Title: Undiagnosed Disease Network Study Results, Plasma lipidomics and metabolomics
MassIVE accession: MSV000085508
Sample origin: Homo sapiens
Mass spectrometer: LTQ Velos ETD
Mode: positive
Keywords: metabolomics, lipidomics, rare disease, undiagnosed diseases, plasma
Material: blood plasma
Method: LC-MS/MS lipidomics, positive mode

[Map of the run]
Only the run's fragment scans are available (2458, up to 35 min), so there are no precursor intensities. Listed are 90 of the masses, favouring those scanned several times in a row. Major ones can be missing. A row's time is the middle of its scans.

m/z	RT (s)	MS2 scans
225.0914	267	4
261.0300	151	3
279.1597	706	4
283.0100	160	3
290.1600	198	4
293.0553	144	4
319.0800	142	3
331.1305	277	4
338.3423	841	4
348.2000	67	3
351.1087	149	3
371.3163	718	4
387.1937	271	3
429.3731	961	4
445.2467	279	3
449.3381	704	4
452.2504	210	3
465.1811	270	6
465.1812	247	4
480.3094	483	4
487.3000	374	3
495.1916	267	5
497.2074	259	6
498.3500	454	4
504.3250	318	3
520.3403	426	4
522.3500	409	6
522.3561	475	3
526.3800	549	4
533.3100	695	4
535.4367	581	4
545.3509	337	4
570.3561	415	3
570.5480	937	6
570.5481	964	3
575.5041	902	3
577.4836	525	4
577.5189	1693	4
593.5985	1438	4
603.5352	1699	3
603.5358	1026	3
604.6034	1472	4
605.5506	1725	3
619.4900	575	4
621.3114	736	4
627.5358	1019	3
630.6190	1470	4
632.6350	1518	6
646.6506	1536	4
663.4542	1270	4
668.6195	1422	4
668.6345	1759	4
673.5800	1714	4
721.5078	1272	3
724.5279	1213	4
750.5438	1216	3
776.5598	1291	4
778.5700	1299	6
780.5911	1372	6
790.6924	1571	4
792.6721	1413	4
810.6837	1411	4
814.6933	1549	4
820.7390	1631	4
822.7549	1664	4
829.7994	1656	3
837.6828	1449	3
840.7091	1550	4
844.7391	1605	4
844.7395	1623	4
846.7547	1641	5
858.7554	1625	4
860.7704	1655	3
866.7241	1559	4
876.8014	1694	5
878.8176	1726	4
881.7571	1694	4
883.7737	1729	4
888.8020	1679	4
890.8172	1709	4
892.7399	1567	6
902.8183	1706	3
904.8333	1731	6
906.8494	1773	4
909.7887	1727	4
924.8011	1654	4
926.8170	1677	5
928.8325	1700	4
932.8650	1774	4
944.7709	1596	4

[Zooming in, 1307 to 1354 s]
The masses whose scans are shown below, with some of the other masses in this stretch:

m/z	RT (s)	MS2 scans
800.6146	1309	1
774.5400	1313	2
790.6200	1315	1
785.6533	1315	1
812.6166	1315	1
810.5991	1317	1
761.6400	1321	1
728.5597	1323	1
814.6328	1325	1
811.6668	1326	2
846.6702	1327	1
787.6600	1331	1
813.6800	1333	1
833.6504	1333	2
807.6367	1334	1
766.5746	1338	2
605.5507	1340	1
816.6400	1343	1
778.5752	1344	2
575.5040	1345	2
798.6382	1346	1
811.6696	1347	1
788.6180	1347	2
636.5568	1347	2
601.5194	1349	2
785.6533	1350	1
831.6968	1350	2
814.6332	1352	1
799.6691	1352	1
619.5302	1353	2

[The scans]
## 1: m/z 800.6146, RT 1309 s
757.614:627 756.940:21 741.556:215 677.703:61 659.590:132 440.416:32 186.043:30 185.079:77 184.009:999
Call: Ion formula C45H87NO8P+; adduct and structure open. A better scan would help confirm this.

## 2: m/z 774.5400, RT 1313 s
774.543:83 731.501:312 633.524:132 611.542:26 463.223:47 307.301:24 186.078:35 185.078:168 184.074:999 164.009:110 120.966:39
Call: Best ion formula, uncertain: C43H78NNaO7P+. A better scan would help confirm this. (p = 0.61).
Peak formulas, by exact mass: 164.009 = C2H8NNaO4P+; 463.223 = C23H37NaO6P+; 731.501 = C41H73NaO7P+ loss of C2H5N; 774.543 = C43H78NNaO7P+ precursor

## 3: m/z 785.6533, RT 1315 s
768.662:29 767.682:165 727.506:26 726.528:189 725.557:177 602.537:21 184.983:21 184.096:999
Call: Best ion formula, uncertain: C45H90N2O6P+.

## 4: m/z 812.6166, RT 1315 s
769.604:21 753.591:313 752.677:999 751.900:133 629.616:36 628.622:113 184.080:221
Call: Best ion formula, uncertain: C46H87NO8P+. Some main peaks are unassigned, so the spectrum may be mixed.

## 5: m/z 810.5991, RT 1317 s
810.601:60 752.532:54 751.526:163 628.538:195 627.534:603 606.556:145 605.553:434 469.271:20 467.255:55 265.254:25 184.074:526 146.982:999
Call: Ion formula C44H86NNaO8P+; adduct and structure open. A better scan would help confirm this. (p = 0.93).
Peak formulas, by exact mass: 146.982 = C2H5NaO4P+; 467.255 = C23H41NaO6P+; 605.553 = C39H73O4+; 751.526 = C41H77NaO8P+ loss of C3H9N; 810.601 = C44H86NNaO8P+ precursor

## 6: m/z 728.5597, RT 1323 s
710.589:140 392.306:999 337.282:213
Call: Best ion formula, uncertain: C41H79NO7P+. A better scan would help confirm this. (p = 0.80)

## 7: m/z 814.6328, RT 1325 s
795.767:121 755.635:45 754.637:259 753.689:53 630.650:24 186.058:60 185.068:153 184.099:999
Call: Best ion formula, uncertain: C46H89NO8P+. A better scan would help confirm this. Some main peaks are unassigned, so the spectrum may be mixed.

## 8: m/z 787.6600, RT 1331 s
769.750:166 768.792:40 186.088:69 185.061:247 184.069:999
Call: Best ion formula, uncertain: C45H90N2O6P+. The selected precursor is its M+2 isotope peak.

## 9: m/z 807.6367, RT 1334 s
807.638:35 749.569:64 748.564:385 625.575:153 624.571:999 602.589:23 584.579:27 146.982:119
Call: Tentatively the lipid SM 40:2;O2 (C45H89N2O6P, [M+Na]+). (p = 0.50).
Peak formulas, by exact mass: 146.982 = C2H5NaO4P+; 748.564 = C42H80NNaO6P+ loss of C3H9N; 807.638 = C45H89N2NaO6P+ precursor

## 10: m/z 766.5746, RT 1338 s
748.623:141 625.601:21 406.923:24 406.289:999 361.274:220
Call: Best ion formula, uncertain: C44H81NO7P+. (p = 0.72).
Peak formulas, by exact mass: 361.274 = C23H37O3+

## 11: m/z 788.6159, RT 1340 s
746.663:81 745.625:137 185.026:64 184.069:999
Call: Ion formula C44H87NO8P+; adduct and structure open.

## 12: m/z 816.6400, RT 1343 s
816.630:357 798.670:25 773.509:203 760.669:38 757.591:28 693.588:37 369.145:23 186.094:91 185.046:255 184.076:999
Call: Tentatively the lipid PC 38:2 (C46H88NO8P, [M+H]+). The selected precursor is its M+2 isotope peak. (p = 0.52)

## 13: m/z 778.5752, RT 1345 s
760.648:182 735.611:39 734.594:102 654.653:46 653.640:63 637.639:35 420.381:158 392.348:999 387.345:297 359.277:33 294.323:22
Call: Ion formula C45H81NO7P+; adduct and structure open. A better scan would help confirm this.

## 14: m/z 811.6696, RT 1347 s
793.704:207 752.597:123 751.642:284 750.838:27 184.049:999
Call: Tentatively the lipid SM 42:3;O2 (C47H91N2O6P, [M+H]+). (p = 0.57).
Peak formulas, by exact mass: 752.597 = C44H83NO6P+ loss of C3H9N

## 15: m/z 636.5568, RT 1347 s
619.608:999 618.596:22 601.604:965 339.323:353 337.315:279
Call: Likely inorganic or metal-containing ion. (p = 0.80)

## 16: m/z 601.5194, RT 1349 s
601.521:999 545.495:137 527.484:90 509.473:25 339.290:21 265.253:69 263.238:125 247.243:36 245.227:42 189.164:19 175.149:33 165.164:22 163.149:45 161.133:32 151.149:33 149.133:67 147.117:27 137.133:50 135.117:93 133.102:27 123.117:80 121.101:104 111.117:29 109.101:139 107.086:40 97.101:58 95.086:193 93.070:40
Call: Best ion formula, uncertain: C39H69O4+. (p = 0.85).
Peak formulas, by exact mass: 93.070 = C7H9+; 95.086 = C7H11+; 97.101 = C7H13+; 107.086 = C8H11+; 109.101 = C8H13+; 111.117 = C8H15+; 121.101 = C9H13+; 123.117 = C9H15+; 133.102 = C10H13+; 135.117 = C10H15+; 137.133 = C10H17+; 147.117 = C11H15+; 149.133 = C11H17+; 151.149 = C11H19+; 161.133 = C12H17+; 163.149 = C12H19+; 165.164 = C12H21+; 175.149 = C13H19+; 189.164 = C14H21+; 245.227 = C18H29+; 247.243 = C18H31+; 263.238 = C18H31O+; 265.253 = C18H33O+; 339.290 = C21H39O3+; 509.473 = C36H61O+ loss of C3H8O3; 527.484 = C36H63O2+ loss of C3H6O2; 545.495 = C36H65O3+ loss of C3H4O; 601.521 = C39H69O4+ precursor

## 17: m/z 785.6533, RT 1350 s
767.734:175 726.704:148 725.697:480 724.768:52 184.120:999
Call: Best ion formula, uncertain: C45H90N2O6P+.

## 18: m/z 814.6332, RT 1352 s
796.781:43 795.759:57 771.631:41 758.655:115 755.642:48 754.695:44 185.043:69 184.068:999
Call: Best ion formula, uncertain: C46H89NO8P+. Some main peaks are unassigned, so the spectrum may be mixed.

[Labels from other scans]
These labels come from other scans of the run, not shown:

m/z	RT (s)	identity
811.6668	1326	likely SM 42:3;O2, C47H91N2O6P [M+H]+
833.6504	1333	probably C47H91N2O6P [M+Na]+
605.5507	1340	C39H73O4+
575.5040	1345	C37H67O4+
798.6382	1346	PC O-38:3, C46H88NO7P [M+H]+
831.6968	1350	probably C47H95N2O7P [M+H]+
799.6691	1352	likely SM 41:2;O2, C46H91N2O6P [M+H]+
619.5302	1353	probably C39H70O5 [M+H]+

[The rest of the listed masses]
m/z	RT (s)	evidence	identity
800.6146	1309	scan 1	probably C45H87NO8P+
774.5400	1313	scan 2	tentatively C43H78NNaO7P+
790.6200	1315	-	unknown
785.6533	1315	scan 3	tentatively C45H90N2O6P+
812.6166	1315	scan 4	tentatively C46H87NO8P+ (the spectrum may be mixed)
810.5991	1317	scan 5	probably C44H86NNaO8P+
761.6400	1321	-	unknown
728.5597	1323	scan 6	tentatively C41H79NO7P+
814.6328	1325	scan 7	tentatively C46H89NO8P+ (the spectrum may be mixed)
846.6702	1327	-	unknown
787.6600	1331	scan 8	perhaps an isotope peak of C45H90N2O6P+
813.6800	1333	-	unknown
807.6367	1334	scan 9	tentatively SM 40:2;O2, C45H89N2O6P [M+Na]+
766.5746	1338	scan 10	tentatively C44H81NO7P+
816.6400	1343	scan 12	perhaps an isotope peak of C46H89NO8P+
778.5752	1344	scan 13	probably C45H81NO7P+
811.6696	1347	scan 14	tentatively SM 42:3;O2, C47H91N2O6P [M+H]+
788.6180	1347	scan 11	probably C44H87NO8P+
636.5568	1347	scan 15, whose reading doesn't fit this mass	unknown
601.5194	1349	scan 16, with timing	probably [M+H-H2O]+ of the molecule that gives 619.5302 (C39H70O5)
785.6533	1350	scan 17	tentatively C45H90N2O6P+
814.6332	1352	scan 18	tentatively C46H89NO8P+ (the spectrum may be mixed)

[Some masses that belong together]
- At 1353 s, 2 masses probably come from one molecule, C39H70O5: 619.5302 [M+H]+ and 601.5194 [M+H-H2O]+.